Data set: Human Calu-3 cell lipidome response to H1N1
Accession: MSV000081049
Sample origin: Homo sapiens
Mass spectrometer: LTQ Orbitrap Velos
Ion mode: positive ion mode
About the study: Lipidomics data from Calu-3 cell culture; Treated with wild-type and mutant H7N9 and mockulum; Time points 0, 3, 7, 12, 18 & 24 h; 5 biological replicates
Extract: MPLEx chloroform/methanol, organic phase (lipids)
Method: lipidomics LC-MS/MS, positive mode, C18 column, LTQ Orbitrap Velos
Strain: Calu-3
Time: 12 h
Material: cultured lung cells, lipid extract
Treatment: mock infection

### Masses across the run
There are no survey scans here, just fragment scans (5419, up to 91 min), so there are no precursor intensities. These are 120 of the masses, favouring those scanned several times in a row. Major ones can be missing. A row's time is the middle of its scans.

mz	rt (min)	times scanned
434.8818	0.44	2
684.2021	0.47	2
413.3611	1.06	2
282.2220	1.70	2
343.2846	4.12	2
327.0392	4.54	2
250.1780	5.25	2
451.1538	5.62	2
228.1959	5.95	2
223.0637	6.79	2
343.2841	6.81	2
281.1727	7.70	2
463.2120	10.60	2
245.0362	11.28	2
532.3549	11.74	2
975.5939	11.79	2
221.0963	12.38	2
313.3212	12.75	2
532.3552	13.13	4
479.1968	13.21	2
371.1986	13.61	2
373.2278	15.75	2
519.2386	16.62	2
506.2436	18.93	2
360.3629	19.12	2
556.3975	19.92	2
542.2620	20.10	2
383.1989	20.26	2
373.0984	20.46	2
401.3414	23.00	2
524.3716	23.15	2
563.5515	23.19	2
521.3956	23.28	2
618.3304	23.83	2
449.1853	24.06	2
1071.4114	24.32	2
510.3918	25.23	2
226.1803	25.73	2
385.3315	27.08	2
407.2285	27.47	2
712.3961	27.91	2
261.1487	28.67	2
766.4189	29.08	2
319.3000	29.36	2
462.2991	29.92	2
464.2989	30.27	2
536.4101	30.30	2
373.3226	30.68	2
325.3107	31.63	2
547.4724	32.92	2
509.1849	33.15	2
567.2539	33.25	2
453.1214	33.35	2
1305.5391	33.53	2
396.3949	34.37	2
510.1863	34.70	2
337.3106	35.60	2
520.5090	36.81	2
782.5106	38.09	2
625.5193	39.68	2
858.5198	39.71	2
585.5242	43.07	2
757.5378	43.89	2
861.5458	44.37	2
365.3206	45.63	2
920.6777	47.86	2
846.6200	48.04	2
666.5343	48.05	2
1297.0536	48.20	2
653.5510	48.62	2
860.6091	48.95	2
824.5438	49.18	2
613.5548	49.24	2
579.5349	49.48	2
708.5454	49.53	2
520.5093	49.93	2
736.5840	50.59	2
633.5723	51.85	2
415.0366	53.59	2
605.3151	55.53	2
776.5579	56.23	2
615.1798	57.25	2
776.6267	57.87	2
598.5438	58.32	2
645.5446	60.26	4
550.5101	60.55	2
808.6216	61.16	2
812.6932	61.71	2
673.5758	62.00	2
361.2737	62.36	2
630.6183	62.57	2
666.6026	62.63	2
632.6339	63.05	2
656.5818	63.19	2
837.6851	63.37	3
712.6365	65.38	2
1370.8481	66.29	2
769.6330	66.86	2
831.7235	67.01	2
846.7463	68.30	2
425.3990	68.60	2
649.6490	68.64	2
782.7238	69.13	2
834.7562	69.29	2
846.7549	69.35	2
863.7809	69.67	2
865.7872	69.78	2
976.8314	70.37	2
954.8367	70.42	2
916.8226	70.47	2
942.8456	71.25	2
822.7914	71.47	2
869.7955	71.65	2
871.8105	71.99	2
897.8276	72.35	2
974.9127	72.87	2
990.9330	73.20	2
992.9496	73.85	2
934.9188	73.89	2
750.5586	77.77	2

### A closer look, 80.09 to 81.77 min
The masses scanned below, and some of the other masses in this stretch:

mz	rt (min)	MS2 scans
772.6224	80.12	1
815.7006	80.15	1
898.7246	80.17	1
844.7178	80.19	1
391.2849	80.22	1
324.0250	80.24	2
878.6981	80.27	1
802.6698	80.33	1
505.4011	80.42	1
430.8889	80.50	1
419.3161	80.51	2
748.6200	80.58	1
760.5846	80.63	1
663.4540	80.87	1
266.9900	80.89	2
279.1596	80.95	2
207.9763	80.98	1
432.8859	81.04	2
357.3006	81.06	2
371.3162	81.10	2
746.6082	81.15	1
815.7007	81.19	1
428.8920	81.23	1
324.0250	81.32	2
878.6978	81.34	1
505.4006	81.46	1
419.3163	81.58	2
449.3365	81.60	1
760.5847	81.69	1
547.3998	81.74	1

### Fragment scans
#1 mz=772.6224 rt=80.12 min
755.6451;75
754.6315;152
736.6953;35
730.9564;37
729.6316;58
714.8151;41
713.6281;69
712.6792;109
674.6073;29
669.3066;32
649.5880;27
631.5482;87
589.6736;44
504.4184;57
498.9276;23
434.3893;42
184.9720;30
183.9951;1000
Tentative composition C44H87NO7P+.

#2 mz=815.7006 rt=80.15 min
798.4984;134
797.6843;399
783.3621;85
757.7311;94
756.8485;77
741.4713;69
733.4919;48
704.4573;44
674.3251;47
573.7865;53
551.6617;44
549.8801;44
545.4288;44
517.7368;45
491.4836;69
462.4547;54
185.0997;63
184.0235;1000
Tentative composition C47H96N2O6P+.

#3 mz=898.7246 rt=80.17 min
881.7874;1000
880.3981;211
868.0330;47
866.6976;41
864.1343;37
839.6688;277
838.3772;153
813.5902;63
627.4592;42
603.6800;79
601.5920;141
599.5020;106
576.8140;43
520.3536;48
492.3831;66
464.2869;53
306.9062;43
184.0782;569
Tentative composition C52H101NO8P+.

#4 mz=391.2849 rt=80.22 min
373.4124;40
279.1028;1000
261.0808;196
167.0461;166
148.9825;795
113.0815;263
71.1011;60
Tentative composition C24H39O4+. This scan alone may not settle the call. Much of the strong signal is not assigned to this ion.

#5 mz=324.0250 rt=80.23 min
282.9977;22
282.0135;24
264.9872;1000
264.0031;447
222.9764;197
Reads as inorganic or metal-containing ion. This scan alone may not settle the call. Confidence 0.78.

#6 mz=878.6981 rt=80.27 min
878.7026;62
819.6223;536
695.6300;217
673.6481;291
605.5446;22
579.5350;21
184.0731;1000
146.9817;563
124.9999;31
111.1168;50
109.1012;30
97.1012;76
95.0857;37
Mass differences fit C3H9N to 819.6223. Low-mass fragments fit 111.1168 C8H15+, 97.1012 C7H13+.

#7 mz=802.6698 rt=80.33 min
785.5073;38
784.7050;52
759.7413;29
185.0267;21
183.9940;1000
Tentative composition C46H93NO7P+. This scan alone may not settle the call.

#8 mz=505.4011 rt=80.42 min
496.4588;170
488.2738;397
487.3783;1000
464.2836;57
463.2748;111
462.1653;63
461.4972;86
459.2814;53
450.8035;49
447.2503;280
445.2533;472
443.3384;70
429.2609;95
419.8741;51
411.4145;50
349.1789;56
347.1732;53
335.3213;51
Tentative composition C30H53N2O4+. This scan alone may not settle the call. Much of the strong signal is not assigned to this ion.

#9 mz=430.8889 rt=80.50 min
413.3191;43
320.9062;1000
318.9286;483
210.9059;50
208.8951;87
Reads as inorganic or metal-containing ion. This scan alone may not settle the call. Confidence 0.77.

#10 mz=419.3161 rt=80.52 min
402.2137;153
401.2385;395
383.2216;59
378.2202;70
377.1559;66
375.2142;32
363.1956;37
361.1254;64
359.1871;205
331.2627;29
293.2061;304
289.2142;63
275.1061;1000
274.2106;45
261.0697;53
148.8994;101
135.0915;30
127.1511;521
Tentative composition C26H43O4+. This scan alone may not settle the call. Much of the strong signal is not assigned to this ion.

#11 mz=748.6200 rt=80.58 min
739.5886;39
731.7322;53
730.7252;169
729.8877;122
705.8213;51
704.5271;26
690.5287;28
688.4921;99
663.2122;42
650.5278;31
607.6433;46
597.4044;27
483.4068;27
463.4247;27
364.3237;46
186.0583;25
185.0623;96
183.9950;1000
Tentative composition C42H87NO7P+.

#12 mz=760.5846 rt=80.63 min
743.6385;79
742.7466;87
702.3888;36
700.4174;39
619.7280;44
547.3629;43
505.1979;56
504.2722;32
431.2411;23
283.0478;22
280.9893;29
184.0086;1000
Tentative composition C42H83NO8P+.

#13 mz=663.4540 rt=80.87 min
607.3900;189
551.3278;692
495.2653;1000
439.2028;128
Likely Tris(2,4-di-tert-butylphenyl)phosphate, CC(C)(C)c1ccc(OP(=O)(Oc2ccc(C(C)(C)C)cc2C(C)(C)C)Oc2ccc(C(C)(C)C)cc2C(C)(C)C)c(C(C)(C)C)c1 (C42H63O4P, [M+H]+). Confidence 0.80.
Fragment ions:
- 439.2028 = C26H32O4P+
- 495.2653 = C30H40O4P+
- 551.3278 = C34H48O4P+
- 607.3900 = C38H56O4P+ (loss of C4H8)
Chance of each structure for C42H63O4P [M+H]+:
- Tris(2,4-di-tert-butylphenyl)phosphate, CC(C)(C)c1ccc(OP(=O)(Oc2ccc(C(C)(C)C)cc2C(C)(C)C)Oc2ccc(C(C)(C)C)cc2C(C)(C)C)c(C(C)(C)C)c1 (80%)
- tris(3,5-ditert-butylphenyl) phosphate, CC(C)(C)c1cc(OP(=O)(Oc2cc(C(C)(C)C)cc(C(C)(C)C)c2)Oc2cc(C(C)(C)C)cc(C(C)(C)C)c2)cc(C(C)(C)C)c1 (4%)
- not listed (16%)

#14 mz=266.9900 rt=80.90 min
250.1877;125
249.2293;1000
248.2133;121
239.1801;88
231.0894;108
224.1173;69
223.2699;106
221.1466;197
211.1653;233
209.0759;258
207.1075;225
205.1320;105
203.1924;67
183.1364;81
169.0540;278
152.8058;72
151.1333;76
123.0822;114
Reads as inorganic or metal-containing ion. This scan alone may not settle the call. Confidence 0.78.

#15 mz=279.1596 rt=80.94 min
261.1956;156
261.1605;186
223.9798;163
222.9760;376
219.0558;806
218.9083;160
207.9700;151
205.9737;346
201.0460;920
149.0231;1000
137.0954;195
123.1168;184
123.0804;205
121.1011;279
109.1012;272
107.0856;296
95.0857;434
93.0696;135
Likely formula C16H22O4 ([M+H]+, ion C16H23O4+).

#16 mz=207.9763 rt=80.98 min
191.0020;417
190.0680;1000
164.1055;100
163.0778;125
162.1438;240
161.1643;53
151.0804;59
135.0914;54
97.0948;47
Unassigned.

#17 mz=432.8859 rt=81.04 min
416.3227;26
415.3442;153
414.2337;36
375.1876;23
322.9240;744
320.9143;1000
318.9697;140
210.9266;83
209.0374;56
Reads as inorganic or metal-containing ion. Confidence 0.80.

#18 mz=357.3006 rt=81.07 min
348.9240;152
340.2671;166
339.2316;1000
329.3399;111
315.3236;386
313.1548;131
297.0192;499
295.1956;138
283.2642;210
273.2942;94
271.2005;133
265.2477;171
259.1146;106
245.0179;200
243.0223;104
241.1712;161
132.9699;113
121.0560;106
Tentative composition C21H41O4+. This scan alone may not settle the call.

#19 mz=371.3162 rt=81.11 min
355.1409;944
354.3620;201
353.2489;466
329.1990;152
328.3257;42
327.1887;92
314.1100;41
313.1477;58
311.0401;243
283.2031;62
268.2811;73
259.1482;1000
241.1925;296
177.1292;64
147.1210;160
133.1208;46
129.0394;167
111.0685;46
Ion formula C22H43O4+; adduct and structure open. This scan alone may not settle the call. Much of the strong signal is not assigned to this ion.

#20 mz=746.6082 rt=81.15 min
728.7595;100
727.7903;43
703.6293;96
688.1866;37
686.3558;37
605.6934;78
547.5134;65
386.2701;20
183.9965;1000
Tentative composition C42H85NO7P+. This scan alone may not settle the call.

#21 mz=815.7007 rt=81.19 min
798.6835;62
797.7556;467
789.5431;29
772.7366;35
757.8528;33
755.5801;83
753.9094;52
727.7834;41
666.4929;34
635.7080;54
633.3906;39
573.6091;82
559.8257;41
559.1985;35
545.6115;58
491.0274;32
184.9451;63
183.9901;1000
Tentative composition C47H96N2O6P+. This scan alone may not settle the call.

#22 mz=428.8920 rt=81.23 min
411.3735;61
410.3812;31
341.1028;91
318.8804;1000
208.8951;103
Ion formula C9H16Cl6O4P+; adduct and structure open. This scan alone may not settle the call.

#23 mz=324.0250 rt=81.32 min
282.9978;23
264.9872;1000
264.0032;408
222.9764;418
Tentative formulas, best first: C8H16KNO8P+, score 0.10. Mass differences fit C2H4O2 to 264.0032.

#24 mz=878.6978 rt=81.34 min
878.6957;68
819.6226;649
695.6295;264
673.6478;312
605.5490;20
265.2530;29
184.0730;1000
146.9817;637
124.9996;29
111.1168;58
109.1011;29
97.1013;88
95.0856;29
Mass differences fit C3H9N to 819.6226. Low-mass fragments fit 111.1168 C8H15+, 97.1013 C7H13+.

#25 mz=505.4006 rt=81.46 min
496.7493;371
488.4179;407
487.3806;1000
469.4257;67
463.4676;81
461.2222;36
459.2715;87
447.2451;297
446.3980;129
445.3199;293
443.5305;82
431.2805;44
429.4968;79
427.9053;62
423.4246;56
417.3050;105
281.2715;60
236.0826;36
Tentative composition C30H53N2O4+. This scan alone may not settle the call. Much of the strong signal is not assigned to this ion.

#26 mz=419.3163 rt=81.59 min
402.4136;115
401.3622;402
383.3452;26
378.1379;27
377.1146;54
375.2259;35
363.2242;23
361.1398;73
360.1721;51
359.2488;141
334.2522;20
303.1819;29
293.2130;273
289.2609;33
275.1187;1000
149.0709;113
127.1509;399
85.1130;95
Ion formula C26H43O4+; adduct and structure open. This scan alone may not settle the call. Much of the strong signal is not assigned to this ion.

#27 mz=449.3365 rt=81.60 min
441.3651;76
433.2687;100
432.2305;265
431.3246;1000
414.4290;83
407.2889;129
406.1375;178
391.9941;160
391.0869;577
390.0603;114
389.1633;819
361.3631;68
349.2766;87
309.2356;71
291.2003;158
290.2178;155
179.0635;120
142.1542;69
Tentative composition C26H45N2O4+.

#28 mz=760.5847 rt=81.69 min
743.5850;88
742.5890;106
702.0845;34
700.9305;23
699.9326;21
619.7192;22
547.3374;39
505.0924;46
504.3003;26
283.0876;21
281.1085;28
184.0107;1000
Tentative composition C42H83NO8P+. This scan alone may not settle the call. Much of the strong signal is not assigned to this ion.

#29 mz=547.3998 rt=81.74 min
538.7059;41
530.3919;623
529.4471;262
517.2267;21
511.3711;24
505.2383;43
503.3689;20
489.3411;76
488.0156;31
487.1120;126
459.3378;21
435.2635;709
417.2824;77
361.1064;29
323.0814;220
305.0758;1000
Ion formula C33H55O6+; adduct and structure open. This scan alone may not settle the call. Much of the strong signal is not assigned to this ion.

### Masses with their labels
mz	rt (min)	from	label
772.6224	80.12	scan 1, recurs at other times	tentatively C44H87NO7P+ (perhaps background, or a peak's tail)
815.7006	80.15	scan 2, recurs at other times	tentatively C47H96N2O6P+ (perhaps background, or a peak's tail)
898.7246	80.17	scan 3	tentatively C52H101NO8P+
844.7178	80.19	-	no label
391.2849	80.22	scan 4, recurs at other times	tentatively C24H39O4+ (the spectrum may be mixed) (perhaps background, or a peak's tail)
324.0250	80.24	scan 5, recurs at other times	probably an inorganic or metal-containing ion (perhaps background, or a peak's tail)
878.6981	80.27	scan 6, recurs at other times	no label (perhaps background, or a peak's tail)
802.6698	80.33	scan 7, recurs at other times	tentatively C46H93NO7P+ (perhaps background, or a peak's tail)
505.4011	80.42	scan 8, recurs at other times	tentatively C30H53N2O4+ (the spectrum may be mixed) (perhaps background, or a peak's tail)
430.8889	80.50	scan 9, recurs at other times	probably an inorganic or metal-containing ion (perhaps background, or a peak's tail)
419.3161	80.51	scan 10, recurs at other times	tentatively C26H43O4+ (the spectrum may be mixed) (perhaps background, or a peak's tail)
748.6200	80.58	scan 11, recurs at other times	tentatively C42H87NO7P+ (perhaps background, or a peak's tail)
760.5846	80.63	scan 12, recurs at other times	tentatively C42H83NO8P+ (perhaps background, or a peak's tail)
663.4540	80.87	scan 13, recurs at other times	likely Tris(2,4-di-tert-butylphenyl)phosphate, C42H63O4P [M+H]+, usually a lab contaminant (perhaps background, or a peak's tail)
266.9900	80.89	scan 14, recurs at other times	probably an inorganic or metal-containing ion (perhaps background, or a peak's tail)
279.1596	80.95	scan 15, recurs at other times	probably C16H22O4 [M+H]+ (perhaps background, or a peak's tail)
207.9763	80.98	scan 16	no label
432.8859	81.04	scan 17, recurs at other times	probably an inorganic or metal-containing ion (perhaps background, or a peak's tail)
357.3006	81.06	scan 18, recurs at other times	tentatively C21H41O4+ (perhaps background, or a peak's tail)
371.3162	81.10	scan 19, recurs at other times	probably C22H43O4+ (the spectrum may be mixed) (perhaps background, or a peak's tail)
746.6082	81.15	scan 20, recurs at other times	tentatively C42H85NO7P+ (perhaps background, or a peak's tail)
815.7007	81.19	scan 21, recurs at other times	tentatively C47H96N2O6P+ (perhaps background, or a peak's tail)
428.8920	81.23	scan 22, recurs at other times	probably C9H16Cl6O4P+ (perhaps background, or a peak's tail)
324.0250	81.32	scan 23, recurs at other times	no label (perhaps background, or a peak's tail)
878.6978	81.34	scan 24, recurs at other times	no label (perhaps background, or a peak's tail)
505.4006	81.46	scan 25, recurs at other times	tentatively C30H53N2O4+ (the spectrum may be mixed) (perhaps background, or a peak's tail)
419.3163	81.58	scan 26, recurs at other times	probably C26H43O4+ (the spectrum may be mixed) (perhaps background, or a peak's tail)
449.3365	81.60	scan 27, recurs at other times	tentatively C26H45N2O4+ (perhaps background, or a peak's tail)
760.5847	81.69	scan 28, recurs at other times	tentatively C42H83NO8P+ (the spectrum may be mixed) (perhaps background, or a peak's tail)
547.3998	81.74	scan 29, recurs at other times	probably C33H55O6+ (the spectrum may be mixed) (perhaps background, or a peak's tail)